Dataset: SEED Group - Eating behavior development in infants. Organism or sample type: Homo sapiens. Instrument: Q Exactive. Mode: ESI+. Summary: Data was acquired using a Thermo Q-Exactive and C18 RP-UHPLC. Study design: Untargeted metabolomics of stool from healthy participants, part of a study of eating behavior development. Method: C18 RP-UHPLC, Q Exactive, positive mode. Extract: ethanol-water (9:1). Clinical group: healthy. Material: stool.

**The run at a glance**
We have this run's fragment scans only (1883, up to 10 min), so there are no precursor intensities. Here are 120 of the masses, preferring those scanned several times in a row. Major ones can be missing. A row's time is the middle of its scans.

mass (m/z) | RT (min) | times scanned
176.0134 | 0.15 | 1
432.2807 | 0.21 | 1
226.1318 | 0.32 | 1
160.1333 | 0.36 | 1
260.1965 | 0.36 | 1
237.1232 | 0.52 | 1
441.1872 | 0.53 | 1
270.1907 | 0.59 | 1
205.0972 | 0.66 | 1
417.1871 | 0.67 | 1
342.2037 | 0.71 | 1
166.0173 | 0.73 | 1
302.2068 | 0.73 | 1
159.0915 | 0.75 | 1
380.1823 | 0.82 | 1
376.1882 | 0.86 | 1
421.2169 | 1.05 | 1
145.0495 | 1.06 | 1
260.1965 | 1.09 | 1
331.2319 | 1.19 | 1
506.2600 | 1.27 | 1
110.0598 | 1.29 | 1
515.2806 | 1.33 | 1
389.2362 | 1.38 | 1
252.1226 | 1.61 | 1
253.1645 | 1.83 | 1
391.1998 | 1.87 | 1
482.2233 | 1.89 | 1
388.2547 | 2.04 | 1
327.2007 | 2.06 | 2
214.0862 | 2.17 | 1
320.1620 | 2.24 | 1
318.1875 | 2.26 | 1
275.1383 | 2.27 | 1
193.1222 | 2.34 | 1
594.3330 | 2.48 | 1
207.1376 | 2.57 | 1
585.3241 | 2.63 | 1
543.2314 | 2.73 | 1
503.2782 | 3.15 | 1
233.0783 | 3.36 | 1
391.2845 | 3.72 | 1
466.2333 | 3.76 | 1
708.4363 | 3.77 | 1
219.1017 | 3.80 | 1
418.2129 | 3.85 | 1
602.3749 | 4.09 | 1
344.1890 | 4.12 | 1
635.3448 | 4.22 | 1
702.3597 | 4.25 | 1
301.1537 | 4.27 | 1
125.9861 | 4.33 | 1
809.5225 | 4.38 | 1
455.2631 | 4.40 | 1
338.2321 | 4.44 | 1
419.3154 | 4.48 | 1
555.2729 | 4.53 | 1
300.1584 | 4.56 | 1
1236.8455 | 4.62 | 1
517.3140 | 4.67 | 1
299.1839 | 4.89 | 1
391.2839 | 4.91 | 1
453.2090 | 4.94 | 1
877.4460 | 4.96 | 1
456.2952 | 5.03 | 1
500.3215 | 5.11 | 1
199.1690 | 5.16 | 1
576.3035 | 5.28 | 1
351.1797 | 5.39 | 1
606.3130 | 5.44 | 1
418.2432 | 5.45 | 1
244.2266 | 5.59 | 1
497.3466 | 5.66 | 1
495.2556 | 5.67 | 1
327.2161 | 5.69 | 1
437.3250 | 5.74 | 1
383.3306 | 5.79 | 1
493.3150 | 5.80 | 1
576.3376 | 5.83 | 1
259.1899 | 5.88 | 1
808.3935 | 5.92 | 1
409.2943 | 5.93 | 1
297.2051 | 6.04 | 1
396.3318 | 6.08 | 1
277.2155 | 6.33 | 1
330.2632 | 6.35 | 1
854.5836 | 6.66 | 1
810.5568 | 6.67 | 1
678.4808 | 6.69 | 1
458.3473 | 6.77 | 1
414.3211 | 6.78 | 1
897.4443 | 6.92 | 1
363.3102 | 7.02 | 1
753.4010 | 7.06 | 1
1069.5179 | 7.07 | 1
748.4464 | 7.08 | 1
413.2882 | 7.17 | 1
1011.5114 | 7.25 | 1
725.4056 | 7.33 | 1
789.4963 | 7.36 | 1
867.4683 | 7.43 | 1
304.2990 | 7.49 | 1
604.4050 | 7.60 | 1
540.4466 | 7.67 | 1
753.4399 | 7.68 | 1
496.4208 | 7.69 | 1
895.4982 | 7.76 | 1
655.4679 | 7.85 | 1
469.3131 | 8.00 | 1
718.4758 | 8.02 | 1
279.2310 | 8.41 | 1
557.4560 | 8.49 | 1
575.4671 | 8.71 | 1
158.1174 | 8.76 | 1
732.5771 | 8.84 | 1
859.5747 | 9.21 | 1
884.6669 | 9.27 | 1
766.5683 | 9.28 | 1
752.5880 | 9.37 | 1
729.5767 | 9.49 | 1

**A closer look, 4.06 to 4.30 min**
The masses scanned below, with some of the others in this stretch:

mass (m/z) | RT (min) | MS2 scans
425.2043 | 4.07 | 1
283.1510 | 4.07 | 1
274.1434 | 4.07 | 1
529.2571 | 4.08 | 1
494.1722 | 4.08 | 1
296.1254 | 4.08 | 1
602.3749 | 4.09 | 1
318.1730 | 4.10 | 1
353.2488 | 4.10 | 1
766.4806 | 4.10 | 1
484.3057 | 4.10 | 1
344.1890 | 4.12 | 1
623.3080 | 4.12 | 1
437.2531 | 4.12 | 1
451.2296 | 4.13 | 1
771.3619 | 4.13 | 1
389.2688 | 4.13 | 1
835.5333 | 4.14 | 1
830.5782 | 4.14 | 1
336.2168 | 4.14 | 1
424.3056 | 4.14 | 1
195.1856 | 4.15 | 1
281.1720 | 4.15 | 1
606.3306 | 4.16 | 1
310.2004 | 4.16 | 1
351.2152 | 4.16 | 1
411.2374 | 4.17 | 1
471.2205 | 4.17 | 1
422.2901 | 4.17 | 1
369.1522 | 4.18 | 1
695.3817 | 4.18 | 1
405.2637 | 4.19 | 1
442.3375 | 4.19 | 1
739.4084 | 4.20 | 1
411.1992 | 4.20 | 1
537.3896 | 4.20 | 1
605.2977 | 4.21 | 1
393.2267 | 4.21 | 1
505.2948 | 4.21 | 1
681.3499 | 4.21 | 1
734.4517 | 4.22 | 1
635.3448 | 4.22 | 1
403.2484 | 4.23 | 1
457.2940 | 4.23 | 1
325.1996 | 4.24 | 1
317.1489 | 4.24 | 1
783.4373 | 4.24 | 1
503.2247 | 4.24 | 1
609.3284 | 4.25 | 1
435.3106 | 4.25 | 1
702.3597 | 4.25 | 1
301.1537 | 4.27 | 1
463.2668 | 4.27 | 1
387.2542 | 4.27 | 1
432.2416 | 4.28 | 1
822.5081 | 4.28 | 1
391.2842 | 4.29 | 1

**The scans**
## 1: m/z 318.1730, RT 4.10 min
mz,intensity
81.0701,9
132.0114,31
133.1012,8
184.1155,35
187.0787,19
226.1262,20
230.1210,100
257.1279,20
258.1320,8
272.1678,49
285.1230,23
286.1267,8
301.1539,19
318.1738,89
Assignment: C15H28NO4S+; most likely C15H27NO4S as [M+H]+. No structure assigned. Estimated probability 0.89.
Peak formulas, by exact mass:
- 81.0701 C6H9+
- 132.0114 C4H6NO2S+ loss of C11H22O2
- 133.1012 C10H13+
- 184.1155 C10H18NS+ loss of C5H10O4
- 187.0787 C9H15O2S+ loss of C6H13NO2
- 226.1262 C12H20NOS+ loss of C3H8O3
- 230.1210 C11H20NO2S+ loss of C4H8O2
- 272.1678 C14H26NO2S+ loss of CH2O2
- 318.1738 C15H28NO4S+ precursor

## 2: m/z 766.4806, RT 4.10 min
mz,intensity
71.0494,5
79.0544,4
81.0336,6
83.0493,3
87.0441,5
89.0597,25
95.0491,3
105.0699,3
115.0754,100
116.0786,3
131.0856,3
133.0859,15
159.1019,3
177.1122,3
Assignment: Low-mass fragments fit 89.0597 C4H9O2+, 81.0336 C5H5O+, 71.0494 C4H7O+. Often a marker: 89.0597 (polyethylene glycol unit); isomers are possible. No confident formula. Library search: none.

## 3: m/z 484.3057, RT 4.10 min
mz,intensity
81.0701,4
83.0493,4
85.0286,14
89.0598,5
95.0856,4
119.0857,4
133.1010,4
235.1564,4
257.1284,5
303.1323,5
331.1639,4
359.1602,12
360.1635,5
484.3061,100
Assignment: Best ion formula, uncertain: C29H42NO5+. A better scan would help confirm this. Estimated probability 0.71.
Peak formulas, by exact mass:
- 81.0701 C6H9+
- 83.0493 C5H7O+
- 85.0286 C4H5O2+
- 95.0856 C7H11+
- 119.0857 C9H11+
- 133.1010 C10H13+
- 235.1564 C14H21NO2+•
- 484.3061 C29H42NO5+ precursor

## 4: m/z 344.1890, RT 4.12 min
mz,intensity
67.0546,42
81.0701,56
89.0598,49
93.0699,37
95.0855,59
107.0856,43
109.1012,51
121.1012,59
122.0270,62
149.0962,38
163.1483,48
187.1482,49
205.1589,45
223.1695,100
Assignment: C17H30NO4S+; most likely C17H29NO4S as [M+H]+. No structure assigned. Estimated probability 0.85. Likely class: Carboxylic acids and derivatives.
Peak formulas, by exact mass:
- 67.0546 C5H7+
- 81.0701 C6H9+
- 93.0699 C7H9+
- 95.0855 C7H11+
- 107.0856 C8H11+
- 109.1012 C8H13+
- 122.0270 C3H8NO2S+
- 149.0962 C10H13O+ loss of C7H17NO3S
- 163.1483 C12H19+ loss of C5H11NO4S
- 187.1482 C14H19+
- 205.1589 C14H21O+ loss of C3H9NO3S
- 223.1695 C14H23O2+ loss of C3H7NO2S

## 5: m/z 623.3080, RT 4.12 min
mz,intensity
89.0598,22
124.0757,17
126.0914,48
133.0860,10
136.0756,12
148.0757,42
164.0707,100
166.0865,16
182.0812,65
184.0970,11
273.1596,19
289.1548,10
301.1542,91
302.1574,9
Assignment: Low-mass fragments fit 89.0598 C4H9O2+. Often a marker: 89.0598 (polyethylene glycol unit); isomers are possible. No confident formula. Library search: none.

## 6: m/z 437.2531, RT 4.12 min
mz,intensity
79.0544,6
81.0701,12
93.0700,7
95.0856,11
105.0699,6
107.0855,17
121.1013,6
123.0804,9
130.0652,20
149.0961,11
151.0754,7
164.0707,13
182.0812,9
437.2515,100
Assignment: Low-mass fragments fit 130.0652 C9H8N+, 107.0855 C8H11+, 105.0699 C8H9+, 95.0856 C7H11+, 93.0700 C7H9+, 81.0701 C6H9+, 79.0544 C6H7+. Often a marker: 130.0652 (indole methylene); isomers are possible. Candidate ion formulas, none certain: C25H33N4O3+ 0.34. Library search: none.

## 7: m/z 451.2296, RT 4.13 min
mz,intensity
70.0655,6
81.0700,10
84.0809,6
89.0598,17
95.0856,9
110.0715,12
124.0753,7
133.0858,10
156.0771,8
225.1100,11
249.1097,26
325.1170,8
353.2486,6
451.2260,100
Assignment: Low-mass fragments fit 95.0856 C7H11+, 89.0598 C4H9O2+, 84.0809 C5H10N+, 81.0700 C6H9+, 70.0655 C4H8N+. Often a marker: 89.0598 (polyethylene glycol unit), 84.0809 (lysine or pipecolate immonium), 70.0655 (proline immonium); isomers are possible. No confident formula. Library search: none.

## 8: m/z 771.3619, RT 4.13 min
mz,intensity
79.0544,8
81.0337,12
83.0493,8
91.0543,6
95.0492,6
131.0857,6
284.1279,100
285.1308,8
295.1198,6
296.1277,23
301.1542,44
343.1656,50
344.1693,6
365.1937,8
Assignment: Low-mass fragments fit 131.0857 C10H11+, 91.0543 C7H7+, 83.0493 C5H7O+, 81.0337 C5H5O+, 79.0544 C6H7+. No confident formula. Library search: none.

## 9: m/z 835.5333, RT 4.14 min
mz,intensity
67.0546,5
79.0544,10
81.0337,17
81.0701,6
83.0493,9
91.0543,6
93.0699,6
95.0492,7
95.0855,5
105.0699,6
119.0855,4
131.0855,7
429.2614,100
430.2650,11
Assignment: Best ion formula, uncertain: C48H76NaO10+. Estimated probability 0.63.
Peak formulas, by exact mass:
- 67.0546 C5H7+
- 79.0544 C6H7+
- 81.0337 C5H5O+
- 81.0701 C6H9+
- 83.0493 C5H7O+
- 91.0543 C7H7+
- 93.0699 C7H9+
- 95.0492 C6H7O+
- 95.0855 C7H11+
- 105.0699 C8H9+
- 119.0855 C9H11+
- 131.0855 C10H11+

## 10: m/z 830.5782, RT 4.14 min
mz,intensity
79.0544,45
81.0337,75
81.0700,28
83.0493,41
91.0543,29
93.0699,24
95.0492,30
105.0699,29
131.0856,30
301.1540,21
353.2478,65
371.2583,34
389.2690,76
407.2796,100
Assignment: Tentatively 3-alpha-7-beta-12-keto, CC(CCC(=O)O)C1CCC2C3C(O)CC4CC(O)CCC4(C)C3CC(=O)C12C or a related isomer (C24H38O5, [2M+NH4]+). This ion alone may not settle the call. Estimated probability 0.56.
Peak formulas, by exact mass:
- 79.0544 C6H7+
- 81.0337 C5H5O+
- 81.0700 C6H9+
- 83.0493 C5H7O+
- 91.0543 C7H7+
- 93.0699 C7H9+
- 95.0492 C6H7O+
- 105.0699 C8H9+
- 131.0856 C10H11+
- 353.2478 C24H33O2+
- 371.2583 C24H35O3+
- 389.2690 C24H37O4+
- 407.2796 C24H39O5+

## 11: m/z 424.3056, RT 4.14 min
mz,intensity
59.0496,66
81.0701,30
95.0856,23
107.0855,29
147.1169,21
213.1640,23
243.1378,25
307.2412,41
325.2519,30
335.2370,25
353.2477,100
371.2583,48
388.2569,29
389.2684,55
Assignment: Appears at about the same time as scan 10, and together they fit one molecule, C24H38O5, as [2M+NH4]+ there and [M+NH4]+ here. So this ion is probably C24H42NO5+.
Peak formulas, by exact mass:
- 59.0496 C3H7O+
- 81.0701 C6H9+
- 95.0856 C7H11+
- 107.0855 C8H11+
- 147.1169 C11H15+
- 213.1640 C16H21+
- 307.2412 C23H31+
- 325.2519 C23H33O+
- 335.2370 C24H31O+
- 353.2477 C24H33O2+
- 371.2583 C24H35O3+ loss of 2 H2O + NH3
- 389.2684 C24H37O4+ loss of H2O + NH3

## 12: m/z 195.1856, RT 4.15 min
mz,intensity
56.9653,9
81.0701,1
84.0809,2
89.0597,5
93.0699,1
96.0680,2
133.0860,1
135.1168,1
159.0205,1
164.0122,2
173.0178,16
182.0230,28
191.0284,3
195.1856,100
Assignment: Best ion formula, uncertain: C12H23N2+. A better scan would help confirm this.

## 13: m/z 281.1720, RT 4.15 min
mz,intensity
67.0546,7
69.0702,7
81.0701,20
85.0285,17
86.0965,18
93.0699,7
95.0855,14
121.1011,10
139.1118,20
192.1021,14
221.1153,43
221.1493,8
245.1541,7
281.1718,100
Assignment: Low-mass fragments fit 95.0855 C7H11+, 86.0965 C5H12N+, 85.0285 C4H5O2+, 81.0701 C6H9+, 69.0702 C5H9+, 67.0546 C5H7+. Often a marker: 86.0965 (leucine or isoleucine immonium); isomers are possible. No confident formula. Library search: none.

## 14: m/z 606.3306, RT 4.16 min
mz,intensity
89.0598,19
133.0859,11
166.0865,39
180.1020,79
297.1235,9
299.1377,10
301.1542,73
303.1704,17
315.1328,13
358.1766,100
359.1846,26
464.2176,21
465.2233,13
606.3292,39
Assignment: Low-mass fragments fit 89.0598 C4H9O2+. Often a marker: 89.0598 (polyethylene glycol unit); isomers are possible. No confident formula. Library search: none.

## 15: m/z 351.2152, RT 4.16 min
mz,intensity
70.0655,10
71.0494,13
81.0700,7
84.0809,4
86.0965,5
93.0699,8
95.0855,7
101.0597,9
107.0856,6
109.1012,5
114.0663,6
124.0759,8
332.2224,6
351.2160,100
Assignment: Low-mass fragments fit 124.0759 C7H10NO+, 109.1012 C8H13+, 107.0856 C8H11+, 95.0855 C7H11+, 93.0699 C7H9+, 86.0965 C5H12N+, 84.0809 C5H10N+, 81.0700 C6H9+, 71.0494 C4H7O+, 70.0655 C4H8N+. Often a marker: 86.0965 (leucine or isoleucine immonium), 84.0809 (lysine or pipecolate immonium), 70.0655 (proline immonium); isomers are possible. No confident formula. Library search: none.

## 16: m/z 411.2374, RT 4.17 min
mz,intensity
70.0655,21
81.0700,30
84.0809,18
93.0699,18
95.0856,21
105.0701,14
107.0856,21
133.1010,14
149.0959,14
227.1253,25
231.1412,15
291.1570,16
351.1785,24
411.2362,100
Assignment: Low-mass fragments fit 133.1010 C10H13+, 107.0856 C8H11+, 105.0701 C8H9+, 95.0856 C7H11+, 93.0699 C7H9+, 84.0809 C5H10N+, 81.0700 C6H9+, 70.0655 C4H8N+. Often a marker: 84.0809 (lysine or pipecolate immonium), 70.0655 (proline immonium); isomers are possible. No confident formula. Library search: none.

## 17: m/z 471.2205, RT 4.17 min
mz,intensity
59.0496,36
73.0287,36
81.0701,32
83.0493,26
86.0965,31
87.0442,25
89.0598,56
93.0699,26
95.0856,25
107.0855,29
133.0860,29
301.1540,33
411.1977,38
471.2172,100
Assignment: Low-mass fragments fit 107.0855 C8H11+, 95.0856 C7H11+, 93.0699 C7H9+, 89.0598 C4H9O2+, 87.0442 C4H7O2+, 86.0965 C5H12N+, 83.0493 C5H7O+, 81.0701 C6H9+, 73.0287 C3H5O2+, 59.0496 C3H7O+. Often a marker: 89.0598 (polyethylene glycol unit), 86.0965 (leucine or isoleucine immonium); isomers are possible. No confident formula. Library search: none.

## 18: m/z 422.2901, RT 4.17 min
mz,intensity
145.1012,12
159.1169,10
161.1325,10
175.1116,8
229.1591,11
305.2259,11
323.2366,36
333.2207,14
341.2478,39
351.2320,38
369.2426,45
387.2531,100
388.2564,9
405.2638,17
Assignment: Tentatively 3a-7,12-diketo-cholanic-acid, CC(CCC(=O)O)C1CCC2C3C(=O)CC4CC(O)CCC4(C)C3CC(=O)C12C or a related isomer (C24H36O5, [M+NH4]+). Estimated probability 0.64. Likely class: Steroids and steroid derivatives.
Peak formulas, by exact mass:
- 145.1012 C11H13+
- 159.1169 C12H15+
- 161.1325 C12H17+
- 175.1116 C12H15O+
- 229.1591 C16H21O+ loss of C8H19NO4
- 305.2259 C23H29+
- 323.2366 C23H31O+
- 333.2207 C24H29O+
- 341.2478 C23H33O2+
- 351.2320 C24H31O2+
- 369.2426 C24H33O3+ loss of 2 H2O + NH3
- 387.2531 C24H35O4+ loss of H2O + NH3
- 405.2638 C24H37O5+ loss of NH3
Chance of each structure for C24H36O5 [M+NH4]+:
- 34% 3a-7,12-diketo-cholanic-acid, CC(CCC(=O)O)C1CCC2C3C(=O)CC4CC(O)CCC4(C)C3CC(=O)C12C
- 5% 3alpha-Hydroxy-1,7-dioxo-5beta-cholan-24-oic Acid, CC(CCC(=O)O)C1CCC2C3C(=O)CC4CC(O)CC(=O)C4(C)C3CCC12C
- 3% CC(CCC(=O)O)C1CCC2C3CC(=O)C4CC(=O)CCC4(C)C3CC(O)C12C
- 58% none of these

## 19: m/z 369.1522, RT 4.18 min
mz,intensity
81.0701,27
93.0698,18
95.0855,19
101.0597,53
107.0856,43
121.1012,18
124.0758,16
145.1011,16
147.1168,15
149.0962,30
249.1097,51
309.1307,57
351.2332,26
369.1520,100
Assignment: Neutral losses: C2H4O2 to 309.1307. Low-mass fragments fit 149.0962 C10H13O+, 147.1168 C11H15+, 145.1011 C11H13+, 124.0758 C7H10NO+, 107.0856 C8H11+, 95.0855 C7H11+, 93.0698 C7H9+, 81.0701 C6H9+. No confident formula. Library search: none.

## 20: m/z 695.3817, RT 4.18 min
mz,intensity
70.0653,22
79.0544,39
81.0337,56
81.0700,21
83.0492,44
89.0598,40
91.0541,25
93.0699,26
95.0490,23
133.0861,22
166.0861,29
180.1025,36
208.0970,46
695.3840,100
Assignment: Low-mass fragments fit 133.0861 C6H13O3+, 93.0699 C7H9+, 91.0541 C7H7+, 89.0598 C4H9O2+, 81.0700 C6H9+, 81.0337 C5H5O+, 79.0544 C6H7+, 70.0653 C4H8N+. Often a marker: 133.0861 (polyethylene glycol unit), 91.0541 (benzyl or tropylium), 89.0598 (polyethylene glycol unit); isomers are possible. No confident formula. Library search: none.

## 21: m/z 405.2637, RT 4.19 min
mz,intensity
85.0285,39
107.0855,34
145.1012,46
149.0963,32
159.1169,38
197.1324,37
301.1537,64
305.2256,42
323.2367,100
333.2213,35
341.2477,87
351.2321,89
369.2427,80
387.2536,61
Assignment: Appears at about the same time as scan 18, and the two masses fit one molecule, C24H36O5, as [M+NH4]+ there and [M+H]+ here. From this scan alone: Neutral losses: H2O to 387.2536, 2 H2O to 369.2427, 3 H2O to 351.2321, CH2O2 + H2O to 341.2477. Low-mass fragments fit 159.1169 C12H15+, 149.0963 C10H13O+, 145.1012 C11H13+, 107.0855 C8H11+, 85.0285 C4H5O2+. No confident formula. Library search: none.

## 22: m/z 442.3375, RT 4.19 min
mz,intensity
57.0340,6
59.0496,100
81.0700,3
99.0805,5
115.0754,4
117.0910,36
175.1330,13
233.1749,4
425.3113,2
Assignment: Likely PPG (7), CC(O)COC(C)COC(C)COC(C)COC(C)COC(C)COC(C)CO (C21H44O8, [M+NH4]+). Estimated probability 0.86.
Peak formulas, by exact mass:
- 57.0340 C3H5O+
- 59.0496 C3H7O+
- 99.0805 C6H11O+
- 115.0754 C6H11O2+
- 117.0910 C6H13O2+
- 175.1330 C9H19O3+
Chance of each structure for C21H44O8 [M+NH4]+:
- 86% PPG (7), CC(O)COC(C)COC(C)COC(C)COC(C)COC(C)COC(C)CO
- 3% CC(O)COCC(C)OCC(C)OCC(C)OCC(C)OCC(C)OCC(C)O
- 11% none of these

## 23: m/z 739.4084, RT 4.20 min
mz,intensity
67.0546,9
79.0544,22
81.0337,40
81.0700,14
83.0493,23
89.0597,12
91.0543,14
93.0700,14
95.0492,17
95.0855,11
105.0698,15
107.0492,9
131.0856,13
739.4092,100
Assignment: Low-mass fragments fit 131.0856 C10H11+, 105.0698 C8H9+, 95.0855 C7H11+, 93.0700 C7H9+, 91.0543 C7H7+, 89.0597 C4H9O2+, 83.0493 C5H7O+, 81.0700 C6H9+, 81.0337 C5H5O+, 79.0544 C6H7+, 67.0546 C5H7+. Often a marker: 91.0543 (benzyl or tropylium), 89.0597 (polyethylene glycol unit); isomers are possible. No confident formula. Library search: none.

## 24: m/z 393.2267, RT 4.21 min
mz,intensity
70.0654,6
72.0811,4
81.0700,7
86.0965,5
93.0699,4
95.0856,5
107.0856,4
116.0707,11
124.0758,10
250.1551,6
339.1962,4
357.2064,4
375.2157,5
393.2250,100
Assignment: Neutral losses: H2O to 375.2157, 2 H2O to 357.2064, 3 H2O to 339.1962. Low-mass fragments fit 116.0707 C5H10NO2+, 107.0856 C8H11+, 95.0856 C7H11+, 93.0699 C7H9+, 86.0965 C5H12N+, 81.0700 C6H9+, 72.0811 C4H10N+, 70.0654 C4H8N+. Often a marker: 86.0965 (leucine or isoleucine immonium), 70.0654 (proline immonium); isomers are possible. No confident formula. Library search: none.

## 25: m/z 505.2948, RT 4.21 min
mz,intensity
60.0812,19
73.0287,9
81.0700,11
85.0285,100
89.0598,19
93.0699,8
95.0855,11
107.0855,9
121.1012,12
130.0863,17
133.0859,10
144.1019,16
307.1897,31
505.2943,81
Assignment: Low-mass fragments fit 107.0855 C8H11+, 95.0855 C7H11+, 93.0699 C7H9+, 89.0598 C4H9O2+, 85.0285 C4H5O2+, 81.0700 C6H9+, 73.0287 C3H5O2+, 60.0812 C3H10N+. Often a marker: 89.0598 (polyethylene glycol unit), 85.0285 (the acylcarnitine marker); isomers are possible. No confident formula. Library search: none.

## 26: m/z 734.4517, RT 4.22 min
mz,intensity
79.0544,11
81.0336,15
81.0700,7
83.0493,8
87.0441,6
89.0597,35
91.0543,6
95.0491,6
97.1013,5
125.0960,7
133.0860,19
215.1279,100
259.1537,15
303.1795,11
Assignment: C33H68NO16+; most likely C33H64O16 as [M+NH4]+. No structure assigned. A better scan would help confirm this. Estimated probability 0.79.
Peak formulas, by exact mass:
- 79.0544 C6H7+
- 81.0336 C5H5O+
- 81.0700 C6H9+
- 83.0493 C5H7O+
- 87.0441 C4H7O2+
- 89.0597 C4H9O2+
- 91.0543 C7H7+
- 95.0491 C6H7O+
- 97.1013 C7H13+
- 125.0960 C8H13O+
- 133.0860 C6H13O3+
- 215.1279 C11H19O4+
- 259.1537 C13H23O5+
- 303.1795 C15H27O6+

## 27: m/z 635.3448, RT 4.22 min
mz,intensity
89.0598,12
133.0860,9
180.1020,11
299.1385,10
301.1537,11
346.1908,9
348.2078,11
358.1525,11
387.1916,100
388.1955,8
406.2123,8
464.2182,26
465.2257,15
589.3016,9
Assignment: Low-mass fragments fit 133.0860 C6H13O3+, 89.0598 C4H9O2+. No confident formula. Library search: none.

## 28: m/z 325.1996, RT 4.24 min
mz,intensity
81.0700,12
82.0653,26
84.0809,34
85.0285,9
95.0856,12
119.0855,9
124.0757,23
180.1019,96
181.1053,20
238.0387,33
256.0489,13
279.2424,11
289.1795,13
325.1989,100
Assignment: Neutral losses: 2 H2O to 289.1795. Low-mass fragments fit 119.0855 C9H11+, 95.0856 C7H11+, 85.0285 C4H5O2+, 84.0809 C5H10N+, 82.0653 C5H8N+, 81.0700 C6H9+. Often a marker: 84.0809 (lysine or pipecolate immonium); isomers are possible. No confident formula. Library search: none.

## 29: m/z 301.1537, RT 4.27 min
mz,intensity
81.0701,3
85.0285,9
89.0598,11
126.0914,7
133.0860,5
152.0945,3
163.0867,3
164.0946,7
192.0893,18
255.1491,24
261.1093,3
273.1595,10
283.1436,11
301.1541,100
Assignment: Ion formula C17H21N2O3+; adduct and structure open. May be an in-source fragment. Estimated probability 0.98.
Peak formulas, by exact mass:
- 81.0701 C6H9+
- 85.0285 C4H5O2+
- 126.0914 C7H12NO+ loss of C10H9NO2
- 152.0945 C8H12N2O+•
- 163.0867 C9H11N2O+ loss of C8H10O2
- 164.0946 C9H12N2O+•
- 192.0893 C10H12N2O2+•
- 255.1491 C16H19N2O+ loss of CH2O2
- 273.1595 C16H21N2O2+ loss of CO
- 283.1436 C17H19N2O2+ loss of H2O
- 301.1541 C17H21N2O3+ precursor

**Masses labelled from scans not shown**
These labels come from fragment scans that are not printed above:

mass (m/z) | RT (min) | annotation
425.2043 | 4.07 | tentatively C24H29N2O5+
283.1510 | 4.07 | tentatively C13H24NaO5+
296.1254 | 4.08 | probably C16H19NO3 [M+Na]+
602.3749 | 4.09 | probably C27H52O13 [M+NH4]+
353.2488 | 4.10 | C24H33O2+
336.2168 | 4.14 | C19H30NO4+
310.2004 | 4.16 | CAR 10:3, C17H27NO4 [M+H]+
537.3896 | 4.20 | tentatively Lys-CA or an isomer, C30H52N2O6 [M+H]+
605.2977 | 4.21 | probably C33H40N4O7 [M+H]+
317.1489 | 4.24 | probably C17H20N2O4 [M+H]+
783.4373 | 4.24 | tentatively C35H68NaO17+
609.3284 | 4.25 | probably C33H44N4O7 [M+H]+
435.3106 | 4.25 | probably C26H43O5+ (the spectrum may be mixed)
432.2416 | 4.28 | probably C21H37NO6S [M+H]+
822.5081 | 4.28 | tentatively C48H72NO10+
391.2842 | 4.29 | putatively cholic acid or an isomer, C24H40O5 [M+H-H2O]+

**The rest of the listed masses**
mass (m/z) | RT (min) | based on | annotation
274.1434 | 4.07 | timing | probably [M+H]+ of the molecule that gives 296.1254 (C16H19NO3)
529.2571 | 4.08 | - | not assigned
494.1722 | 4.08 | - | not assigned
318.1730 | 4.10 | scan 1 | probably C15H27NO4S [M+H]+
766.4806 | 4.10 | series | probably a PEG-type polymer or detergent, one of a series with steps of C2H4O
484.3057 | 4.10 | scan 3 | tentatively C29H42NO5+
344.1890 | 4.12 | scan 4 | probably C17H29NO4S [M+H]+
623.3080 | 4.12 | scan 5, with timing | probably [M+K]+ of the molecule that gives 602.3749 (C27H52O13)
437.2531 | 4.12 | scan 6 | not assigned
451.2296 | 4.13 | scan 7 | not assigned
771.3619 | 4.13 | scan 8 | not assigned
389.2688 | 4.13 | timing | probably [M+H-H2O]+ of the molecule that gives 830.5782 (tentatively 3-alpha-7-beta-12-keto or an isomer)
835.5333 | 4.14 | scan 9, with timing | probably [2M+Na]+ of the molecule that gives 830.5782 (tentatively 3-alpha-7-beta-12-keto or an isomer)
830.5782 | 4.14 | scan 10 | tentatively 3-alpha-7-beta-12-keto or an isomer, C24H38O5 [2M+NH4]+
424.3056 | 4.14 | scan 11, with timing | probably [M+NH4]+ of the molecule that gives 830.5782 (tentatively 3-alpha-7-beta-12-keto or an isomer)
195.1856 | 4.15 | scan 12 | tentatively C12H23N2+
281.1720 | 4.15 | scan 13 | not assigned
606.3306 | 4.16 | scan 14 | not assigned
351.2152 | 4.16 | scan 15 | not assigned
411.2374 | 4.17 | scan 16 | not assigned
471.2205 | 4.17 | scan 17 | not assigned
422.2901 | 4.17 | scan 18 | tentatively 3a-7,12-diketo-cholanic-acid or an isomer, C24H36O5 [M+NH4]+
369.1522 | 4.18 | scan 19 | not assigned
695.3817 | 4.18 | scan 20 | not assigned
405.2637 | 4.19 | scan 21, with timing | probably [M+H]+ of the molecule that gives 422.2901 (tentatively 3a-7,12-diketo-cholanic-acid or an isomer)
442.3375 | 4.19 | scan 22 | likely PPG (7), C21H44O8 [M+NH4]+, usually a lab contaminant
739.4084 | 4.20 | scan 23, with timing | probably [M+Na]+ of the molecule that gives 734.4517 (C33H64O16)
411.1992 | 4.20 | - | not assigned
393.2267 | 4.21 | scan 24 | not assigned
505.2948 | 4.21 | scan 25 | not assigned
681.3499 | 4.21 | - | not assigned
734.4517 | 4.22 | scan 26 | probably C33H64O16 [M+NH4]+
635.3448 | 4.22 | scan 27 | not assigned
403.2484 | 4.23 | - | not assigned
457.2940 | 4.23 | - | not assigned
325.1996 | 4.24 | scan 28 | not assigned
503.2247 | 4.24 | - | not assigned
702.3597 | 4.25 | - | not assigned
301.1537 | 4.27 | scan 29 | C17H21N2O3+
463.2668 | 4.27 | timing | probably [M+K]+ of the molecule that gives 442.3375 (likely PPG (7)), usually a lab contaminant
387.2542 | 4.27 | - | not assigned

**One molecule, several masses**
- At 4.08 min, 2 masses probably come from one molecule, C16H19NO3: 296.1254 [M+Na]+ and 274.1434 [M+H]+.
- At 4.09 min, 2 masses probably come from one molecule, C27H52O13: 602.3749 [M+NH4]+ and 623.3080 [M+K]+.
- At 4.14 min, 4 masses probably come from one molecule, tentatively 3-alpha-7-beta-12-keto or an isomer (C24H38O5): 830.5782 [2M+NH4]+, 424.3056 [M+NH4]+, 389.2688 [M+H-H2O]+ and 835.5333 [2M+Na]+.
- At 4.17 min, 2 masses probably come from one molecule, tentatively 3a-7,12-diketo-cholanic-acid or an isomer (C24H36O5): 422.2901 [M+NH4]+ and 405.2637 [M+H]+.
- At 4.19 min, 2 masses probably come from one molecule, likely PPG (7) (C21H44O8), usually a lab contaminant: 442.3375 [M+NH4]+ and 463.2668 [M+K]+.
- At 4.22 min, 2 masses probably come from one molecule, C33H64O16: 734.4517 [M+NH4]+ and 739.4084 [M+Na]+.